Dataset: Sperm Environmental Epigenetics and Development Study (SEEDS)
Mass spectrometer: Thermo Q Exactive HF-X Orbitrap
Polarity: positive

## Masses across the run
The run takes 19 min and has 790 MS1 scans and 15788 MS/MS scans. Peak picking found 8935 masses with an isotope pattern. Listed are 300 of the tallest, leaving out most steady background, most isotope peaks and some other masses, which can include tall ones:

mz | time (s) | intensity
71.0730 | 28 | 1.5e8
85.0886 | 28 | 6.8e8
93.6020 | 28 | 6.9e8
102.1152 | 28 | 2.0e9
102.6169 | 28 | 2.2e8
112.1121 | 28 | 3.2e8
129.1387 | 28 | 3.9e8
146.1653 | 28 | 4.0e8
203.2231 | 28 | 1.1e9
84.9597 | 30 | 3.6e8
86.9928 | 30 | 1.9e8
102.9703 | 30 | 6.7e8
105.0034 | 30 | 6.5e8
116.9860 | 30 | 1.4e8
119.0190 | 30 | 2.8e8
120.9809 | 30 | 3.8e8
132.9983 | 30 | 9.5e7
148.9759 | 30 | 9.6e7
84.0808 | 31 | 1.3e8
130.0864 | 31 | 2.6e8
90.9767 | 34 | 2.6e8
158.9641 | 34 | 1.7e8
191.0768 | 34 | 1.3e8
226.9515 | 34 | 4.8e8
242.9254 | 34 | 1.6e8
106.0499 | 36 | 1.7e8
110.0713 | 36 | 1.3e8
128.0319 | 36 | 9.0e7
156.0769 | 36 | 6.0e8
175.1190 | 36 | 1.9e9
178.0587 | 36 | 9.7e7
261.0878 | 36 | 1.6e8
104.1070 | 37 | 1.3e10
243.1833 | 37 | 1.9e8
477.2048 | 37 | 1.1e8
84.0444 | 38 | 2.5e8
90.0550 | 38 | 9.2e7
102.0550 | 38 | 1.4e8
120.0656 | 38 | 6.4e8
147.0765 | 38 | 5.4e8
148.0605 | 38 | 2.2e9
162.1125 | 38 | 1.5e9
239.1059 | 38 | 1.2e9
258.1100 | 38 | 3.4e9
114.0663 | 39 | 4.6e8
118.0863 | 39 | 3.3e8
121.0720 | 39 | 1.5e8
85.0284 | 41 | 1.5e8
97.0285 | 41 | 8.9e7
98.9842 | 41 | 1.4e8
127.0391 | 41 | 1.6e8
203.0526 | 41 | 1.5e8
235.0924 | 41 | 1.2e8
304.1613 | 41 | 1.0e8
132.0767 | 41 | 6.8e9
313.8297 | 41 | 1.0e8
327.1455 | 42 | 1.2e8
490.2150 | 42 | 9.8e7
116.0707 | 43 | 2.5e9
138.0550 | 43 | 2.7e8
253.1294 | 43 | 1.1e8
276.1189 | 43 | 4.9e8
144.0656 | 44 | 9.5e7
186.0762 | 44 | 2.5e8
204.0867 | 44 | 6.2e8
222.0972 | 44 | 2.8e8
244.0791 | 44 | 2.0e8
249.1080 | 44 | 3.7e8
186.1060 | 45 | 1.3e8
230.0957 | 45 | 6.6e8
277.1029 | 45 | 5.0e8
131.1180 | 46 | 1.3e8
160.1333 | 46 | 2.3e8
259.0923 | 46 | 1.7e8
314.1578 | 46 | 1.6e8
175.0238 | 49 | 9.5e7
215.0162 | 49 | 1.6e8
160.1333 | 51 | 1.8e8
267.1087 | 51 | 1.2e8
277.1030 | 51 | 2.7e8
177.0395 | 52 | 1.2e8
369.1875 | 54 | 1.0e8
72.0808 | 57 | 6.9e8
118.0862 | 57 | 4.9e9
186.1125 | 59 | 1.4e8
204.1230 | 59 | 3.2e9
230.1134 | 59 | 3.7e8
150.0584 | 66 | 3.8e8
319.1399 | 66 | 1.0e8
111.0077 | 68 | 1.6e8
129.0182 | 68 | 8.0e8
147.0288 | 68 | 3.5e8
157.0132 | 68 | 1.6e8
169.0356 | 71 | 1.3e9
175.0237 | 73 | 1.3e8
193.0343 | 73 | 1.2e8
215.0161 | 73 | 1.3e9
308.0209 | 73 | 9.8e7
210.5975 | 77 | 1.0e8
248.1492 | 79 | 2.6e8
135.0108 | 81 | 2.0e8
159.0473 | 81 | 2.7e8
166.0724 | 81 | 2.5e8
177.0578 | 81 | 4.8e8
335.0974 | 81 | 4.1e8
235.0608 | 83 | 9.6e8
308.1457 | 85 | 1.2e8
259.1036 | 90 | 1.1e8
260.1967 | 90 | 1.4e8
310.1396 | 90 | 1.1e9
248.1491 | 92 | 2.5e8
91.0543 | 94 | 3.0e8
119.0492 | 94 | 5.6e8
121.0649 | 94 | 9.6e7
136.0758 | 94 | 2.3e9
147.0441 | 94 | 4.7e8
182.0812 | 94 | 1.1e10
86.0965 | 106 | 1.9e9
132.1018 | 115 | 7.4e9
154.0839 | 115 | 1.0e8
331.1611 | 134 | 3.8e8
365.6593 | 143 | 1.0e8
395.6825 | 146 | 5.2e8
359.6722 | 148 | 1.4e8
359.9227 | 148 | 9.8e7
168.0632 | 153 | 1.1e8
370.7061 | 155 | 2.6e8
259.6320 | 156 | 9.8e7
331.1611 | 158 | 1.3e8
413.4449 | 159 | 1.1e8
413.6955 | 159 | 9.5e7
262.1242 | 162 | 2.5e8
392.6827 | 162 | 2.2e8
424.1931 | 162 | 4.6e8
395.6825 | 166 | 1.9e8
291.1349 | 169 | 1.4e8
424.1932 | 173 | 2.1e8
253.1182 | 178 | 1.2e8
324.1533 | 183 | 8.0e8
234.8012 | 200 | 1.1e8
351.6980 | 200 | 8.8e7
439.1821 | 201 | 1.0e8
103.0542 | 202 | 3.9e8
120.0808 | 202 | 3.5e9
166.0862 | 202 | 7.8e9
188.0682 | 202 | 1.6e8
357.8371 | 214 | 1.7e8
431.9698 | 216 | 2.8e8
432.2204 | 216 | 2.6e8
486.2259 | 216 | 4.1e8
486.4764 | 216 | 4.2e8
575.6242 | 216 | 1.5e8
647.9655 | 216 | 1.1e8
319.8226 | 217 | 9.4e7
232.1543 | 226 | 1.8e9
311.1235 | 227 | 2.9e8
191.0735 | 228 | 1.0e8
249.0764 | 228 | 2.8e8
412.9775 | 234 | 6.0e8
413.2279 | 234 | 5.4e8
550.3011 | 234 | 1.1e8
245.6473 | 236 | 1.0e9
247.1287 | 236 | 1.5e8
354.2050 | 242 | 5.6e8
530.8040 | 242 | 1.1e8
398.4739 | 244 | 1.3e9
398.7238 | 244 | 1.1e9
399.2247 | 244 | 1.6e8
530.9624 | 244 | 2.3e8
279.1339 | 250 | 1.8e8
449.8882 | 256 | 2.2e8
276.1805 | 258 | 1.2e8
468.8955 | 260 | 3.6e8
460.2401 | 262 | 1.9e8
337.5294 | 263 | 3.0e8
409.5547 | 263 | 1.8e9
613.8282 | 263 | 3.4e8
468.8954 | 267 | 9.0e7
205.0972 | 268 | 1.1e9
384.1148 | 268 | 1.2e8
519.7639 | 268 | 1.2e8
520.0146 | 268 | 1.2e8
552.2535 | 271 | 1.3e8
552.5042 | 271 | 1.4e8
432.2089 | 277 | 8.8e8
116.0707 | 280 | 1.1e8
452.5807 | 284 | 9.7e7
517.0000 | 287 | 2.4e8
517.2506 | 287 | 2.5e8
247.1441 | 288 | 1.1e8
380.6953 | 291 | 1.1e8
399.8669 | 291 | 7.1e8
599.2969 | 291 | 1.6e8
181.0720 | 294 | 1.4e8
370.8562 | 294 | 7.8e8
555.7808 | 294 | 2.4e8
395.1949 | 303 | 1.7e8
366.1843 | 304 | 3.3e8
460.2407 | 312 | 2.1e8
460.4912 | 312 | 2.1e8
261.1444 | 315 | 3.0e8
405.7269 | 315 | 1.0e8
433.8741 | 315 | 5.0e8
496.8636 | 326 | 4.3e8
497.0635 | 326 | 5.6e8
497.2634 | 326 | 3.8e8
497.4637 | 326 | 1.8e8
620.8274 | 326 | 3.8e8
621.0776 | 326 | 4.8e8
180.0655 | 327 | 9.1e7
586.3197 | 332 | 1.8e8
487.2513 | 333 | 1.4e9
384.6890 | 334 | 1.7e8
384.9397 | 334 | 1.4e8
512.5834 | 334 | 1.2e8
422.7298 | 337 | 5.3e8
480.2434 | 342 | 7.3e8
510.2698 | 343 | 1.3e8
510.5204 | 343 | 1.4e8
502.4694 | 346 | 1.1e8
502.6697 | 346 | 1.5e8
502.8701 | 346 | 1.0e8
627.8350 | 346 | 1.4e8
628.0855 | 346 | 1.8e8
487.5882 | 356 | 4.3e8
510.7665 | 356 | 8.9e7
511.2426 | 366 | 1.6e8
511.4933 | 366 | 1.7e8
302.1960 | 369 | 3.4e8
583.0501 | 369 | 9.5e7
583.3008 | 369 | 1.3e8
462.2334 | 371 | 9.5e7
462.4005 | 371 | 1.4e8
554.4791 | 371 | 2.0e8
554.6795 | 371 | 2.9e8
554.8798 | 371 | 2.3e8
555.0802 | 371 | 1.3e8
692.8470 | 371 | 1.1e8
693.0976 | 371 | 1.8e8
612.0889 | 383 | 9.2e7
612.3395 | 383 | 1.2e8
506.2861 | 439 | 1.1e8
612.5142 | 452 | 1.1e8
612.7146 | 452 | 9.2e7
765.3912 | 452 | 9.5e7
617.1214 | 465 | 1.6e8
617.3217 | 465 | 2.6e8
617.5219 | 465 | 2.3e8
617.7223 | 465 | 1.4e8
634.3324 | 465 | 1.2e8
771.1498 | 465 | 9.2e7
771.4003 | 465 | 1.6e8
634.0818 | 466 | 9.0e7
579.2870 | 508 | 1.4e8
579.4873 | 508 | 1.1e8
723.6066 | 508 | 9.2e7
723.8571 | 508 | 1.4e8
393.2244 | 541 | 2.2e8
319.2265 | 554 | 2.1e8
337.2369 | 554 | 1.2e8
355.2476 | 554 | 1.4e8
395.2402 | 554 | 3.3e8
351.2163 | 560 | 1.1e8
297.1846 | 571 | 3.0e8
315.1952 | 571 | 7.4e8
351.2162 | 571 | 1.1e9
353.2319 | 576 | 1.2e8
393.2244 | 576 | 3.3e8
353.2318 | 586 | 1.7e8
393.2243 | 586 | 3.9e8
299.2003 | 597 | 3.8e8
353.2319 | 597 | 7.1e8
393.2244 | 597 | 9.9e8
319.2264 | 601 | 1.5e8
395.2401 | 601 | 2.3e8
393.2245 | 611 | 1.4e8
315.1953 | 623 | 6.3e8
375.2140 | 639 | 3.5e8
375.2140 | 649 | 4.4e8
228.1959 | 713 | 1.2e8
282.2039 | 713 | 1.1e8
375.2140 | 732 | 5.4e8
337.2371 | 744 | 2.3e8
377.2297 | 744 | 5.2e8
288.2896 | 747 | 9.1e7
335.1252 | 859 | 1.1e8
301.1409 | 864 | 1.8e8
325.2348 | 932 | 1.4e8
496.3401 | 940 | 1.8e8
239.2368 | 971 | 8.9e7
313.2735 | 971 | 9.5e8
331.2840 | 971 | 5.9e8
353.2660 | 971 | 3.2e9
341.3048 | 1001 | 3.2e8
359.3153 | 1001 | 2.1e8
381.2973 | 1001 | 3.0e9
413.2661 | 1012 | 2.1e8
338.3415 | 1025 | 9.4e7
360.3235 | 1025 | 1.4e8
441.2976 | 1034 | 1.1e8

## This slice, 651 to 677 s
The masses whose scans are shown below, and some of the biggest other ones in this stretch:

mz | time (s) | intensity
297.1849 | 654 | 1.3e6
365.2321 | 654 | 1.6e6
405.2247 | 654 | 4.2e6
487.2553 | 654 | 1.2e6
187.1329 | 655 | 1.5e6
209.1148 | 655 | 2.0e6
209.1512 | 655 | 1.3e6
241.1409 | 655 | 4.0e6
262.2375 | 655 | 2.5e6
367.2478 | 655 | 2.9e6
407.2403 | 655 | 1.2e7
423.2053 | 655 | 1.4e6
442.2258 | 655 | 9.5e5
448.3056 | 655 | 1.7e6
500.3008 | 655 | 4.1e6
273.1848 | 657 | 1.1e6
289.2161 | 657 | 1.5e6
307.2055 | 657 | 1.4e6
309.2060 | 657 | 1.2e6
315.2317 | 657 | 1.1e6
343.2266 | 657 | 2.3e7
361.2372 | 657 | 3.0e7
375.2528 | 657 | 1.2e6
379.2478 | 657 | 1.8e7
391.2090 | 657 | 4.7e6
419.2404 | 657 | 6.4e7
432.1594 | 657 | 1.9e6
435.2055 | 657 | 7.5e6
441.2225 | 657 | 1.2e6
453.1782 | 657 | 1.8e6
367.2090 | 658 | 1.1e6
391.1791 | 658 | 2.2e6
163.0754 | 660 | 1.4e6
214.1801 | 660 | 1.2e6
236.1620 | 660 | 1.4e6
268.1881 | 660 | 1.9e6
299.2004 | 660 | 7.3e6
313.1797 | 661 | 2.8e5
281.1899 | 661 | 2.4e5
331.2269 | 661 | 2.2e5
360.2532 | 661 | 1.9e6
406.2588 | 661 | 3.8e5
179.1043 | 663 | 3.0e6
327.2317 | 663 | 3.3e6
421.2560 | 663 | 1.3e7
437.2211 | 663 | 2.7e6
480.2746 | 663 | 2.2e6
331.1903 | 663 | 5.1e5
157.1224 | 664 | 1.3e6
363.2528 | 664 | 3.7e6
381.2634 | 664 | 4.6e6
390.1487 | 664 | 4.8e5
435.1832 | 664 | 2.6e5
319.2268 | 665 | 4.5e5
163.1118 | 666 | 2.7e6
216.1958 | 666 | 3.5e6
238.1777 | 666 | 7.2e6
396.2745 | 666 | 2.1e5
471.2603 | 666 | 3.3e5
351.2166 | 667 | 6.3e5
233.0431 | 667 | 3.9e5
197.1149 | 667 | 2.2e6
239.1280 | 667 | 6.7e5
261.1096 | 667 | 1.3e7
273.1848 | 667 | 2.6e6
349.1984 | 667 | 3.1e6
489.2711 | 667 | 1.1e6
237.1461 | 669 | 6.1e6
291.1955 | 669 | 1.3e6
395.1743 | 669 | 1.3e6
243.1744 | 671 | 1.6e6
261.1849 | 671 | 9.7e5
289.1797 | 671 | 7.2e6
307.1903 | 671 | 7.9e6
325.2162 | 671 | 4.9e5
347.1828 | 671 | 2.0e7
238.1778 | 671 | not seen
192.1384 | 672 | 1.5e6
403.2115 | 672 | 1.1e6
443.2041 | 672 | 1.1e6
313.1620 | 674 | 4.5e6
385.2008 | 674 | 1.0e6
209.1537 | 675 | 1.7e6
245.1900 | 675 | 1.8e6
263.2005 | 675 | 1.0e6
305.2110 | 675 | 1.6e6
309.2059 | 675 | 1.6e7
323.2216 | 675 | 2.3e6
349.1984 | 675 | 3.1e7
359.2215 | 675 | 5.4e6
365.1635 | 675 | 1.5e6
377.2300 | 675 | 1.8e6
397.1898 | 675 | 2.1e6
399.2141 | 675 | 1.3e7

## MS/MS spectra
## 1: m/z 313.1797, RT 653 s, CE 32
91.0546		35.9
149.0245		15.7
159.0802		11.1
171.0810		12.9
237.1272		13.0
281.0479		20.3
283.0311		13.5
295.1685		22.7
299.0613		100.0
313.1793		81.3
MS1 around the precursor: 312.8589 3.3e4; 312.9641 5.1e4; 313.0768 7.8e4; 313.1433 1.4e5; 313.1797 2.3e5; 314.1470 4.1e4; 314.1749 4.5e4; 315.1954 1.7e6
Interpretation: Low-mass fragments fit 91.0546 C7H7+. Often a marker: 91.0546 (benzyl or tropylium); isomers are possible. The spectrum may be mixed.

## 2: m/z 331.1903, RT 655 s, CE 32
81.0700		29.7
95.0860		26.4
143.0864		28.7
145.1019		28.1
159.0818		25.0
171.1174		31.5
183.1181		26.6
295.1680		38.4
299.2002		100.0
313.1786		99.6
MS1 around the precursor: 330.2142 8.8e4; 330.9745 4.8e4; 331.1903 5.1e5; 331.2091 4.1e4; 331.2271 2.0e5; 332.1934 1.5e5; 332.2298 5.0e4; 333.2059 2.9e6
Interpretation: Composition C20H27O4+; not identified further. Estimated probability 0.99.
Peak assignments: 81.0700: C6H9+; 95.0860: C7H11+; 143.0864: C11H11+; 145.1019: C11H13+; 171.1174: C13H15+

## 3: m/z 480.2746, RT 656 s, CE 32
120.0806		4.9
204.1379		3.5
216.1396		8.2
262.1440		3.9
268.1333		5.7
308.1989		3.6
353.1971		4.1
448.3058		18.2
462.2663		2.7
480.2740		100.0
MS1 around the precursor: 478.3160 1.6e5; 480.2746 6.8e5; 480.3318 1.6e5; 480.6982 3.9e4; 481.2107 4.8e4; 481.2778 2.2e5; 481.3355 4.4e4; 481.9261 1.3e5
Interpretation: Likely formula C29H37NO5 ([M+H]+, ion C29H38NO5+).

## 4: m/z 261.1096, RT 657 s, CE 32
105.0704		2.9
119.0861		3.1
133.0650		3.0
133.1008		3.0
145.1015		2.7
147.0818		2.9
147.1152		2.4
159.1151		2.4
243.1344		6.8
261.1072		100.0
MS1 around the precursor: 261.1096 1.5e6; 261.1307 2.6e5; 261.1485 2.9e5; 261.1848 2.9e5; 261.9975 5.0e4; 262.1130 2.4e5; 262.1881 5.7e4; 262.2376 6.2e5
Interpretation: Low-mass fragments fit 145.1015 C11H13+, 133.1008 C10H13+, 119.0861 C9H11+, 105.0704 C8H9+.

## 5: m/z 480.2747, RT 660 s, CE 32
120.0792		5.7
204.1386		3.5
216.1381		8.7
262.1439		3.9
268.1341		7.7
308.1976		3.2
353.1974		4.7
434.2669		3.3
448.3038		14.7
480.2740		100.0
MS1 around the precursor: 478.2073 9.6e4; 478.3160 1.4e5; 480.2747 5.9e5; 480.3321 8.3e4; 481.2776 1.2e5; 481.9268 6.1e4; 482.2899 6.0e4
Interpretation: Likely formula C29H37NO5 ([M+H]+, ion C29H38NO5+). Estimated probability 0.75.
Peak assignments: 204.1386: C13H18NO+; 216.1381: C14H18NO+; 262.1439: C15H20NO3+; 268.1341: C17H18NO2+; 308.1976: C18H28O4+•; 480.2740: C29H38NO5+ (precursor)

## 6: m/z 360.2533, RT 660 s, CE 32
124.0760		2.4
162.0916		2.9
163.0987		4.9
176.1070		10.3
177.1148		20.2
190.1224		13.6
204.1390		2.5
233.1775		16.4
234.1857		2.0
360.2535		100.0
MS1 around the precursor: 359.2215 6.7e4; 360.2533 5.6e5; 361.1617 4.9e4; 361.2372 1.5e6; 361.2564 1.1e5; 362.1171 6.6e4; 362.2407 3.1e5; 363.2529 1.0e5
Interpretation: Composition C22H34NO3+; not identified further. Estimated probability 0.90.
Peak assignments: 124.0760: C7H10NO+; 162.0916: C10H12NO+; 163.0987: C10H13NO+•; 176.1070: C11H14NO+; 190.1224: C12H16NO+; 204.1390: C13H18NO+; 233.1775: C15H23NO+•; 234.1857: C15H24NO+; 360.2535: C22H34NO3+ (precursor)

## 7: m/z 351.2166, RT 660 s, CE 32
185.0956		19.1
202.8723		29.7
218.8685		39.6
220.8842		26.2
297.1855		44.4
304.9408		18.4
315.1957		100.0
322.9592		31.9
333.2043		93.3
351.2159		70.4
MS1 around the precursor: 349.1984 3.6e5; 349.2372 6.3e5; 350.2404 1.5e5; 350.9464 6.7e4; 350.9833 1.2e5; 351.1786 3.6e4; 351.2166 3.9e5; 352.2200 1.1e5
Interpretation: Composition C20H31O5+; not identified further. This scan alone may not settle the call.

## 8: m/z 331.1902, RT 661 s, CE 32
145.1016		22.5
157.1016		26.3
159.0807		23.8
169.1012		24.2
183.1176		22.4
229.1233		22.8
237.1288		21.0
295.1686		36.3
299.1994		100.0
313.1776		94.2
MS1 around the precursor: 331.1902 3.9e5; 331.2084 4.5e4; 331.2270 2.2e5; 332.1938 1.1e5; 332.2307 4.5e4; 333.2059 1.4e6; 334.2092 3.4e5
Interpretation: Composition C20H27O4+; not identified further. Estimated probability 1.00.
Peak assignments: 145.1016: C11H13+; 157.1016: C12H13+; 159.0807: C11H11O+; 169.1012: C13H13+; 183.1176: C14H15+; 229.1233: C15H17O2+; 295.1686: C20H23O2+ (2 H2O lost)

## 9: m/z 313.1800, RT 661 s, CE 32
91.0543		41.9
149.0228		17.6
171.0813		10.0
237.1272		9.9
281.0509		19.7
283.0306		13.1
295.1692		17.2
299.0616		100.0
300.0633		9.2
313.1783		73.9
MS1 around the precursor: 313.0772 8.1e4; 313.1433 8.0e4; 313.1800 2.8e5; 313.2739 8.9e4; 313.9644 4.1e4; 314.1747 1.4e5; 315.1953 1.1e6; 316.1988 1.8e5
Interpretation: Losses from the precursor: H2O to 295.1692. Low-mass fragments fit 91.0543 C7H7+. Often a marker: 91.0543 (benzyl or tropylium); isomers are possible.

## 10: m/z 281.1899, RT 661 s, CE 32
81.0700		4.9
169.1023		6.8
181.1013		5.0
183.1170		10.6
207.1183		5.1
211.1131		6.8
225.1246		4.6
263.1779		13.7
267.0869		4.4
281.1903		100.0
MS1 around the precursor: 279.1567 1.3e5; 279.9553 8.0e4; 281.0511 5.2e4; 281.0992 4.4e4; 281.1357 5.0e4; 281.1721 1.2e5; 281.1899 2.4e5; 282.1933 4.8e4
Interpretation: Composition C20H25O+; not identified further. The spectrum may be mixed.

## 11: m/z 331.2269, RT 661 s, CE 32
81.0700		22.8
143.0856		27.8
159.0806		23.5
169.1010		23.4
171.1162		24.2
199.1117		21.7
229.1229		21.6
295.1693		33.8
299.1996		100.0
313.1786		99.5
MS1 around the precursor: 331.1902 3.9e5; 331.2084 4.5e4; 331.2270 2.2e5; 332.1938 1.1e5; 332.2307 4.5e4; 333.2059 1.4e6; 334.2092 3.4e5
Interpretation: Composition C21H31O3+; not identified further. This scan alone may not settle the call. Estimated probability 0.98. The spectrum may be mixed.
Peak assignments: 81.0700: C6H9+; 143.0856: C11H11+; 159.0806: C11H11O+; 169.1010: C13H13+; 171.1162: C13H15+; 199.1117: C14H15O+; 229.1229: C15H17O2+

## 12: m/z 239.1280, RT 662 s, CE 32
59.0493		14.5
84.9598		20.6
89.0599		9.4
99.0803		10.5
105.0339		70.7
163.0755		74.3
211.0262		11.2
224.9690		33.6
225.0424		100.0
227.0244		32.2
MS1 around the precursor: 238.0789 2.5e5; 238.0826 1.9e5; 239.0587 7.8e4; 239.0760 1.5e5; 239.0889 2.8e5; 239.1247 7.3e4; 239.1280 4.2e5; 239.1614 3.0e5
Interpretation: Ion formula probably C13H19O4+. This spectrum alone may not be enough to confirm it. The spectrum may be mixed.

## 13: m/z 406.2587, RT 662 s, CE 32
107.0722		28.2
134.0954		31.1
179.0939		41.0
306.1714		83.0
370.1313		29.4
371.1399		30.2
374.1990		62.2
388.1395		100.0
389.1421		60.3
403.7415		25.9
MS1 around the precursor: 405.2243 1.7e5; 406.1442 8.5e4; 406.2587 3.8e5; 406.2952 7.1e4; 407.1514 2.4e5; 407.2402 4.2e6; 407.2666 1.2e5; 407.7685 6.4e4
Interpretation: Ion formula probably C23H36NO5+. This scan alone may not settle the call.

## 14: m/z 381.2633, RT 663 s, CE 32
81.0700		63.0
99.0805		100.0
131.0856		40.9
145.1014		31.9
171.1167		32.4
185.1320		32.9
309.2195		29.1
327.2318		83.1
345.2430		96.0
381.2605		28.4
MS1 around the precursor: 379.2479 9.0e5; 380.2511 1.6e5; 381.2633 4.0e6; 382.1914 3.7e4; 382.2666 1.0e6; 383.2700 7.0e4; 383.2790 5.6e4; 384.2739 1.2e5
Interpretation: Composition C22H37O5+; not identified further. Estimated probability 1.00.
Peak assignments: 81.0700: C6H9+; 99.0805: C6H11O+; 131.0856: C10H11+; 145.1014: C11H13+; 171.1167: C13H15+; 185.1320: C14H17+; 327.2318: C22H31O2+ (3 H2O lost); 345.2430: C22H33O3+ (2 H2O lost); 381.2605: C22H37O5+ (precursor)

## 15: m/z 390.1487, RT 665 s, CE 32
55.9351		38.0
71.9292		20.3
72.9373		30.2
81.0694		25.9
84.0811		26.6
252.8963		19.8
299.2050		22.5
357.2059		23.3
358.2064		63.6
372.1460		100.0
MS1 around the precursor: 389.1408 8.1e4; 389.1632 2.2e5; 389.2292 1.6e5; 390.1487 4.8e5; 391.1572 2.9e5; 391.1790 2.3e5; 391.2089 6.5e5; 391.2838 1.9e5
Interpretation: Low-mass fragments fit 84.0811 C5H10N+, 81.0694 C6H9+. Often a marker: 84.0811 (lysine or pipecolate immonium); isomers are possible.

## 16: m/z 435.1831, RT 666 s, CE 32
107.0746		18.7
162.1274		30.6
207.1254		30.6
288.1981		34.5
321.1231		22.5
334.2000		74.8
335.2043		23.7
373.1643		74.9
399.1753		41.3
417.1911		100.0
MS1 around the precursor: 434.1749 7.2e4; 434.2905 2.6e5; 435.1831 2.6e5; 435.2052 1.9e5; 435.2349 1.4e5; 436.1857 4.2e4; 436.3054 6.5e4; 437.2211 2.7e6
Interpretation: Low-mass fragments fit 162.1274 C11H16N+. The spectrum may be mixed.

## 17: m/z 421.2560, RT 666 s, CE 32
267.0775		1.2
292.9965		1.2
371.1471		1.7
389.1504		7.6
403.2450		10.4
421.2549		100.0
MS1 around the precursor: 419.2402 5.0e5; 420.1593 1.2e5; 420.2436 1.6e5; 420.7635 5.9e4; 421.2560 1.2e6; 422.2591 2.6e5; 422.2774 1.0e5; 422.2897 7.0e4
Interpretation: Ion formula probably C22H38NaO6+.

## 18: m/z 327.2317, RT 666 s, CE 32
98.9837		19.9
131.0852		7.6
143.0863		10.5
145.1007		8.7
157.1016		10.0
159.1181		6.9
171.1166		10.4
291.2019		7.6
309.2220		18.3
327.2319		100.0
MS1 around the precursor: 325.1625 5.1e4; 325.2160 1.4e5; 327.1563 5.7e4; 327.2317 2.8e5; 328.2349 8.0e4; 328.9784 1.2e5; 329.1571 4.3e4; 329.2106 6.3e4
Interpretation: Composition C22H31O2+; not identified further. Estimated probability 1.00.
Peak assignments: 131.0852: C10H11+; 143.0863: C11H11+; 145.1007: C11H13+; 157.1016: C12H13+; 171.1166: C13H15+; 309.2220: C22H29O+ (H2O lost); 327.2319: C22H31O2+ (precursor)

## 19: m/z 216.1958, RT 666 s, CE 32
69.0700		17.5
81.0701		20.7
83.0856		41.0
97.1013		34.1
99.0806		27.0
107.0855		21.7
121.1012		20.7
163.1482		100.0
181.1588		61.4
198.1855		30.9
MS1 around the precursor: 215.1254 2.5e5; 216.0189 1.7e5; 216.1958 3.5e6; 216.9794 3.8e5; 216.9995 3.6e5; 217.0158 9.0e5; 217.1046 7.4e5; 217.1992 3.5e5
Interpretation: Composition C12H26NO2+; not identified further. Estimated probability 1.00. Class: Fatty Acyls.
Peak assignments: 69.0700: C5H9+; 81.0701: C6H9+; 83.0856: C6H11+; 97.1013: C7H13+; 99.0806: C6H11O+; 107.0855: C8H11+; 121.1012: C9H13+; 163.1482: C12H19+ (2 H2O + NH3 lost); 181.1588: C12H21O+ (H2O + NH3 lost); 198.1855: C12H24NO+ (H2O lost)

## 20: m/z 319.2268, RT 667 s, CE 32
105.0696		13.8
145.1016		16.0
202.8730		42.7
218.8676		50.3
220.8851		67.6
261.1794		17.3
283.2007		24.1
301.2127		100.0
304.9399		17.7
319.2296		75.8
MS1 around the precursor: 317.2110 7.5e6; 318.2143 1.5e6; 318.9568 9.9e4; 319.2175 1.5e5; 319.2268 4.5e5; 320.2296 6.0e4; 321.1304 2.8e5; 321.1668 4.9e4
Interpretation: Low-mass fragments fit 145.1016 C11H13+, 105.0696 C8H9+.

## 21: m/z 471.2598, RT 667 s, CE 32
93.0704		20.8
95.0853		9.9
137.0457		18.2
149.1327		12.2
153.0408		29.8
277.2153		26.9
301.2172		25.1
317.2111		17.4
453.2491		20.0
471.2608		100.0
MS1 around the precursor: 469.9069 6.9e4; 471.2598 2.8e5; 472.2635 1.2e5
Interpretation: Ion formula probably C25H35N4O5+. This ion alone may not settle the call. Estimated probability 0.74.
Peak assignments: 93.0704: C7H9+; 95.0853: C7H11+; 137.0457: C5H5N4O+; 149.1327: C11H17+; 153.0408: C5H5N4O2+; 277.2153: C16H27N3O+•; 301.2172: C20H29O2+; 317.2111: C20H29O3+; 453.2491: C25H33N4O4+ (H2O lost); 471.2608: C25H35N4O5+ (precursor)

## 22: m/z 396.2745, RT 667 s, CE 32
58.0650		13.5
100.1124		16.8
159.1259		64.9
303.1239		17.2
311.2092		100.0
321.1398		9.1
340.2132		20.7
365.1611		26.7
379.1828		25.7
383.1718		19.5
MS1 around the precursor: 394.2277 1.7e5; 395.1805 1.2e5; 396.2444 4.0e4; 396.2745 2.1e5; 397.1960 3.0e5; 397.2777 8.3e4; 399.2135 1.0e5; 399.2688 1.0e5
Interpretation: Composition C22H38NO5+; not identified further. This ion alone may not settle the call. Estimated probability 0.95.
Peak assignments: 311.2092: C17H29NO4+•; 340.2132: C18H30NO5+ (C4H8 lost)

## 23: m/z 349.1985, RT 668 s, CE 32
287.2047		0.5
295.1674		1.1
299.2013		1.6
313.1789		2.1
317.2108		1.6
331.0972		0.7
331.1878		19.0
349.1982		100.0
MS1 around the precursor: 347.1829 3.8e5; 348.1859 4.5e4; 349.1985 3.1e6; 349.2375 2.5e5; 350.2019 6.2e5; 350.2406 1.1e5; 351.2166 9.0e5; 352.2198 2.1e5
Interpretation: Likely formula C18H30O5 ([M+Na]+, ion C18H30NaO5+). Estimated probability 0.77.
Chance of each structure for C18H30O5 [M+Na]+: 0.07 2,3-Dinor-PGE1, CCCCCC(O)C=CC1C(O)CC(=O)C1CCCCC(=O)O; 0.05 16-E1c-PhytoP, CCC(O)C=CC1C(O)CC(=O)C1CCCCCCCC(=O)O; 0.88 something else
Peak assignments: 331.1878: C18H28NaO4+ (H2O lost); 349.1982: C18H30NaO5+ (precursor)

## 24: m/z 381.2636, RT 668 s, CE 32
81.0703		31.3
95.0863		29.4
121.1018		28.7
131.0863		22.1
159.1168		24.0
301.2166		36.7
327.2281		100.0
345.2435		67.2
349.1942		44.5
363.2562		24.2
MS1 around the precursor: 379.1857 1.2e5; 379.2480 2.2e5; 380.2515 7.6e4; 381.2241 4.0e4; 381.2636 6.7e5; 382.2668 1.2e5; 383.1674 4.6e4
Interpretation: Composition C22H37O5+; not identified further. Estimated probability 1.00.
Peak assignments: 81.0703: C6H9+; 95.0863: C7H11+; 121.1018: C9H13+; 131.0863: C10H11+; 159.1168: C12H15+; 301.2166: C20H29O2+; 345.2435: C22H33O3+ (2 H2O lost)

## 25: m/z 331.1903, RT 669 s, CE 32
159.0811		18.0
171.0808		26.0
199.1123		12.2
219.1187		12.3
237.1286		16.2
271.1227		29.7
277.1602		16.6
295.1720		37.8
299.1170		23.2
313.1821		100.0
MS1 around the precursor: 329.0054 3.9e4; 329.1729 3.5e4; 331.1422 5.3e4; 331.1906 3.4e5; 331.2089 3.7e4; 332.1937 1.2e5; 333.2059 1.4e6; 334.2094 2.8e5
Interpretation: Ion formula probably C20H27O4+.

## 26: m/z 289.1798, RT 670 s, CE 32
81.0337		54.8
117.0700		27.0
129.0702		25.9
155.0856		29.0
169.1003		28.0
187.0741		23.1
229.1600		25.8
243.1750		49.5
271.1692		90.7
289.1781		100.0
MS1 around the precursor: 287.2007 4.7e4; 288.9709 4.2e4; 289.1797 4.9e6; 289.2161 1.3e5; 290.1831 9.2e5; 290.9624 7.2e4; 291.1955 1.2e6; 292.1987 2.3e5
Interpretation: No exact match. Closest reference: Arbaprostil, CCCCCC(C)(O)C=CC1C(O)CC(=O)C1CC=CCCCC(=O)O ([M+H-2H2O]+ 331.2268), shifted by -42.0470 (-C3H6). (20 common, 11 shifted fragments) Ion formula C18H25O3+. The link is tentative.
Peak assignments: 81.0337: C5H5O+; 117.0700: C9H9+; 129.0702: C10H9+; 155.0856: C12H11+; 271.1692: C18H23O2+ (H2O lost); 289.1781: C18H25O3+ (precursor)

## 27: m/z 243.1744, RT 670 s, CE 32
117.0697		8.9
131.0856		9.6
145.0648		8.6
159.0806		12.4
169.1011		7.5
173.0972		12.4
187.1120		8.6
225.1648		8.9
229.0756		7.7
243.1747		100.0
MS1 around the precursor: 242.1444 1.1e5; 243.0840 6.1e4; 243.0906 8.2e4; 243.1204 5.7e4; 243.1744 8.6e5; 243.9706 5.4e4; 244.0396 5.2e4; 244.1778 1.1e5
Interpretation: Comes out with scan 26, whose fragments include this mass, so it may be a piece formed before the scan. Going by this scan only: Composition C17H23O+; not identified further. Estimated probability 1.00.
Peak assignments: 117.0697: C9H9+; 131.0856: C10H11+; 145.0648: C10H9O+ (C7H14 lost); 159.0806: C11H11O+ (C6H12 lost); 169.1011: C13H13+ (C4H10O lost); 187.1120: C13H15O+ (C4H8 lost); 225.1648: C17H21+ (H2O lost); 243.1747: C17H23O+ (precursor)

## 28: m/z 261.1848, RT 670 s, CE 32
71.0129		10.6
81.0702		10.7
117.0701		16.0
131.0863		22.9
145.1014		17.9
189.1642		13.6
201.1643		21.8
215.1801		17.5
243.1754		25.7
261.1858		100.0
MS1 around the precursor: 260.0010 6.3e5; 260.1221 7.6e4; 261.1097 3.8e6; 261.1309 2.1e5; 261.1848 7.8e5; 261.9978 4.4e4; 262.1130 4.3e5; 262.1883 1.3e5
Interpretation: Tentatively the lipid FA 17:4;O (C17H26O3, [M+H-H2O]+). Estimated probability 0.51. The spectrum may be mixed.
Peak assignments: 71.0129: C3H3O2+; 81.0702: C6H9+; 117.0701: C9H9+; 131.0863: C10H11+; 145.1014: C11H13+; 189.1642: C14H21+ (C3H4O2 lost); 201.1643: C15H21+ (C2H4O2 lost); 215.1801: C16H23+ (CH2O2 lost); 243.1754: C17H23O+ (H2O lost); 261.1858: C17H25O2+ (precursor)

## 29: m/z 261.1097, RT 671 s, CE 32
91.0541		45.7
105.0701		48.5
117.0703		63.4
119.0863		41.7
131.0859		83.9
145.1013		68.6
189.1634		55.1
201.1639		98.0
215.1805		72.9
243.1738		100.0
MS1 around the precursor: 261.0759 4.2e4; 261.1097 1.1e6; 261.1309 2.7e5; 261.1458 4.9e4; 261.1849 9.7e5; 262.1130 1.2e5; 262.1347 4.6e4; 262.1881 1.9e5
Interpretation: Low-mass fragments fit 145.1013 C11H13+, 131.0859 C10H11+, 117.0703 C9H9+, 105.0701 C8H9+, 91.0541 C7H7+. Often a marker: 91.0541 (benzyl or tropylium); isomers are possible. The spectrum may be mixed.

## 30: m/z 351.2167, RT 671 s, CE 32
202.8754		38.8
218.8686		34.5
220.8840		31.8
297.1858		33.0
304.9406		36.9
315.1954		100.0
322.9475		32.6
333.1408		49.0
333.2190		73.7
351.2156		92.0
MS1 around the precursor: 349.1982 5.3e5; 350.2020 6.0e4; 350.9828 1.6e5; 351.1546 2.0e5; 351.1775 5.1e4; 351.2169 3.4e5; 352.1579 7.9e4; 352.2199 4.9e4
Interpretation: Composition C20H31O5+; not identified further. Much of the strong signal is not assigned to this ion. The spectrum may be mixed.

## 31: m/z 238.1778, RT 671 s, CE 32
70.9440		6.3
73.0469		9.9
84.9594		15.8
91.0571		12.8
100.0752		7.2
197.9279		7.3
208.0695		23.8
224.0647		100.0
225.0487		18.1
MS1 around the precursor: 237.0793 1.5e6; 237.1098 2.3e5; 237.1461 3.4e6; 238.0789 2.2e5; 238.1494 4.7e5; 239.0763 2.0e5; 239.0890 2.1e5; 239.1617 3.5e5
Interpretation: Ion formula probably C12H25NNaO2+. This ion alone may not settle the call.

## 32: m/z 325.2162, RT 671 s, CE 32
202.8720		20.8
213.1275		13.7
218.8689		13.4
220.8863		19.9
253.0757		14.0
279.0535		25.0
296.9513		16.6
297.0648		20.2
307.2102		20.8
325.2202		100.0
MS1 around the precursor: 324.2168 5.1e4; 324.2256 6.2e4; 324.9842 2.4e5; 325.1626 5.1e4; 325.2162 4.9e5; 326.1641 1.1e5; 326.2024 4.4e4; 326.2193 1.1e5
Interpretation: Unassigned.

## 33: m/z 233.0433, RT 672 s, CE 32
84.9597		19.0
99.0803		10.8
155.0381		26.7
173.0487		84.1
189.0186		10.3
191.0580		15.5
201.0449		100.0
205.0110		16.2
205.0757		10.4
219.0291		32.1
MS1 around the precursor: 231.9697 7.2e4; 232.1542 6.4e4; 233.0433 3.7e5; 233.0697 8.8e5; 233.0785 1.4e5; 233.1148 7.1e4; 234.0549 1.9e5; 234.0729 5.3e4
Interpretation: Unassigned. The spectrum may be mixed.

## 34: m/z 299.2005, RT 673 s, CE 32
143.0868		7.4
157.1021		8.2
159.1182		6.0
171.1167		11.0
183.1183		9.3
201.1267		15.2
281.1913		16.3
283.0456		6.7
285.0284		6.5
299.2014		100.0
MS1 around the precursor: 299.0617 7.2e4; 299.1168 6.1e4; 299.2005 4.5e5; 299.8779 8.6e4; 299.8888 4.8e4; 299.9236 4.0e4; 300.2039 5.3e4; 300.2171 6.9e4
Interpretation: Ion formula probably C20H27O2+. This scan alone may not settle the call.

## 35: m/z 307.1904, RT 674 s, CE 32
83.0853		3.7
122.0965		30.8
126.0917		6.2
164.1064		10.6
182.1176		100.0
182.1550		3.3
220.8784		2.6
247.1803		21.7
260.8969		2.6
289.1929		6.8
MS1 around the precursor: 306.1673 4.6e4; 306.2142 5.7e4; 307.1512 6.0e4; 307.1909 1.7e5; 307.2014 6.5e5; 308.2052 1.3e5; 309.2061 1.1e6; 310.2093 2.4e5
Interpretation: Composition C18H27O4+; not identified further. This scan alone may not settle the call. Much of the strong signal is not assigned to this ion. The spectrum may be mixed.

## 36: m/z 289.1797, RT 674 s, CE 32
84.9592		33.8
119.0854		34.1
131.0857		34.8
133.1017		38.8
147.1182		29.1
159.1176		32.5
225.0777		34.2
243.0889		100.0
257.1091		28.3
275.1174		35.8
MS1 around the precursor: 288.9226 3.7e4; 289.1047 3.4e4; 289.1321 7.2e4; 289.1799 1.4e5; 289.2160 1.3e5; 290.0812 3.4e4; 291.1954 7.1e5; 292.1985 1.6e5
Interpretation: Composition C18H25O3+; not identified further. This scan alone may not settle the call. Estimated probability 0.96. The spectrum may be mixed.
Peak assignments: 119.0854: C9H11+; 131.0857: C10H11+; 133.1017: C10H13+; 159.1176: C12H15+

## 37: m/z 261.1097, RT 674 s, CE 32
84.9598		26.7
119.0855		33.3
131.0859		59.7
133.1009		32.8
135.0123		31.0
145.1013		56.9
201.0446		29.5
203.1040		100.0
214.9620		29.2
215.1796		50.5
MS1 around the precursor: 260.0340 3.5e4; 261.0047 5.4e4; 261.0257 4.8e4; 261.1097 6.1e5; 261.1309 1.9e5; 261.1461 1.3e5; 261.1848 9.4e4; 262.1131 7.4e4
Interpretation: Ion formula probably C13H18NaO4+. This spectrum alone may not be enough to confirm it. Estimated probability 0.67.
Peak assignments: 119.0855: C9H11+; 131.0859: C10H11+; 133.1009: C10H13+; 145.1013: C11H13+; 203.1040: C11H16NaO2+ (C2H2O2 lost)

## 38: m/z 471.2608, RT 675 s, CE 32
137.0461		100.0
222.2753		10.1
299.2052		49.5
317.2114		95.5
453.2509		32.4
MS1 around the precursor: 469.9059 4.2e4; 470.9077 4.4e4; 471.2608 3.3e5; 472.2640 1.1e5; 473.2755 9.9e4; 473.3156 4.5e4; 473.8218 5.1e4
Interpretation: Ion formula probably C25H35N4O5+. This scan alone may not settle the call. Estimated probability 0.72.
Peak assignments: 137.0461: C5H5N4O+; 317.2114: C20H29O3+; 453.2509: C25H33N4O4+ (H2O lost)

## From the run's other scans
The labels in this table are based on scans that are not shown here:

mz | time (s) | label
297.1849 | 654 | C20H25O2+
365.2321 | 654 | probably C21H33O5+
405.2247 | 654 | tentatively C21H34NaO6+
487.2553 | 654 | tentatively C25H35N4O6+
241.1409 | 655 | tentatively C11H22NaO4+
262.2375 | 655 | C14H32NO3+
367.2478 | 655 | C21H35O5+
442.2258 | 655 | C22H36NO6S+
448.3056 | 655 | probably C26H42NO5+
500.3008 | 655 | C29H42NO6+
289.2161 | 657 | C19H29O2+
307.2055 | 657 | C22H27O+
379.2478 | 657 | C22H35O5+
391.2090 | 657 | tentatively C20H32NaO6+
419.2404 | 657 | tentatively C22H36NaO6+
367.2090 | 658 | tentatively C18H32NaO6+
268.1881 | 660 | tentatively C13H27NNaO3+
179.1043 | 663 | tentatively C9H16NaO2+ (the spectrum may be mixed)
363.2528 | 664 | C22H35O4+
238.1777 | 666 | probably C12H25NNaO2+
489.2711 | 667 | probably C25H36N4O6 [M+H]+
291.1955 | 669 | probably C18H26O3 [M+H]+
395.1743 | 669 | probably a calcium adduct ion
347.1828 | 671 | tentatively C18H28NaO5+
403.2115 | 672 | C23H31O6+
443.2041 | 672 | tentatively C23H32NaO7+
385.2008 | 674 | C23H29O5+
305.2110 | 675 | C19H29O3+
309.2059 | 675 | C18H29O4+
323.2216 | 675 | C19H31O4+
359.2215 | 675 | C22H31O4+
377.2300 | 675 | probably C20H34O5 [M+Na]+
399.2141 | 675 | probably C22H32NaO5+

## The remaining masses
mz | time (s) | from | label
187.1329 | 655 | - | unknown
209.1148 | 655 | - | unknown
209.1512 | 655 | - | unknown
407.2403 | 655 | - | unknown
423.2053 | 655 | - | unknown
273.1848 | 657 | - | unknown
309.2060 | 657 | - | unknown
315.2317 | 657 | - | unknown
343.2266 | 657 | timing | probably [M+H-2H2O]+ of the molecule that gives 379.2478 (C22H34O5)
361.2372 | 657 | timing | probably [M+H-H2O]+ of the molecule that gives 379.2478 (C22H34O5)
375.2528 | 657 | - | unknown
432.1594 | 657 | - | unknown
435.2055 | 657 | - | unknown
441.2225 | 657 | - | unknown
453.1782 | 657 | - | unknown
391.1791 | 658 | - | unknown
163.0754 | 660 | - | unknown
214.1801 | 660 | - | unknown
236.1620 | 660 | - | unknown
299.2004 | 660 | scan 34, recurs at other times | tentatively C20H27O2+ (perhaps background, or a peak's tail)
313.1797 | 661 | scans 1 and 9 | unknown
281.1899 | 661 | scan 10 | probably C20H25O+ (the spectrum may be mixed)
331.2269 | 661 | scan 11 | probably C21H31O3+ (the spectrum may be mixed)
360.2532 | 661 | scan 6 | C22H34NO3+
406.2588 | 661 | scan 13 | tentatively C23H36NO5+
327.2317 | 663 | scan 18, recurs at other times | C22H31O2+ (perhaps background, or a peak's tail)
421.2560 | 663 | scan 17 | tentatively C22H38NaO6+
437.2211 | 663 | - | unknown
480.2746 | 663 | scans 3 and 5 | probably C29H37NO5 [M+H]+
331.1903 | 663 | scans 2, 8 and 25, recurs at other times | C20H27O4+ (perhaps background, or a peak's tail)
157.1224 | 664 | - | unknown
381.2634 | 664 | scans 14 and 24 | C22H37O5+
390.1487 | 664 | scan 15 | unknown
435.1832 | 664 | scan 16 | unknown
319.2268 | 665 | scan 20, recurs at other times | unknown (perhaps background, or a peak's tail)
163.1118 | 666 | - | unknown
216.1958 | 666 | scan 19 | C12H26NO2+
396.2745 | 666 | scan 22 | probably C22H38NO5+
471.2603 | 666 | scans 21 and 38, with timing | probably [M+H-H2O]+ of the molecule that gives 489.2711 (C25H36N4O6)
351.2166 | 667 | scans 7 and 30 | probably C20H31O5+
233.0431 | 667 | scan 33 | unknown
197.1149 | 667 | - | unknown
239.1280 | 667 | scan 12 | tentatively C13H19O4+ (the spectrum may be mixed)
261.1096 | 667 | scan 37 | tentatively C13H18NaO4+
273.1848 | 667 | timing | probably [M+H-H2O]+ of the molecule that gives 291.1955 (C18H26O3)
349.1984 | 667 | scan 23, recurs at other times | probably C18H30O5 [M+Na]+ (perhaps background, or a peak's tail)
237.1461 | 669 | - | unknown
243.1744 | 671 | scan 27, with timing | probably [M+H-2H2O]+ of the molecule that gives 261.1849 (tentatively FA 17:4;O)
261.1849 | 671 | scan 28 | tentatively FA 17:4;O, C17H26O3 [M+H-H2O]+ (the spectrum may be mixed)
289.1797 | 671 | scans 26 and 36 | C18H25O3+
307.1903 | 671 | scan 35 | probably C18H27O4+ (the spectrum may be mixed)
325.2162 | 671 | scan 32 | unknown
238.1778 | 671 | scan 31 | tentatively C12H25NNaO2+ (not in the survey scan, so doubtful)
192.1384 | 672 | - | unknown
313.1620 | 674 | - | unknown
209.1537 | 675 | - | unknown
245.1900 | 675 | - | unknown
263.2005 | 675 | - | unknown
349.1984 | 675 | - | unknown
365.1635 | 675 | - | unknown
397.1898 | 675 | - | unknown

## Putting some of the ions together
- At 657 s, 3 masses probably come from one molecule, C22H34O5: 379.2478 [M+H]+, 361.2372 [M+H-H2O]+ and 343.2266 [M+H-2H2O]+.
- At 667 s, 2 masses probably come from one molecule, C25H36N4O6: 489.2711 [M+H]+ and 471.2603 [M+H-H2O]+.
- At 669 s, 2 masses probably come from one molecule, C18H26O3: 291.1955 [M+H]+ and 273.1848 [M+H-H2O]+.
- At 671 s, 2 masses probably come from one molecule, tentatively FA 17:4;O (C17H26O3): 261.1849 [M+H-H2O]+ and 243.1744 [M+H-2H2O]+.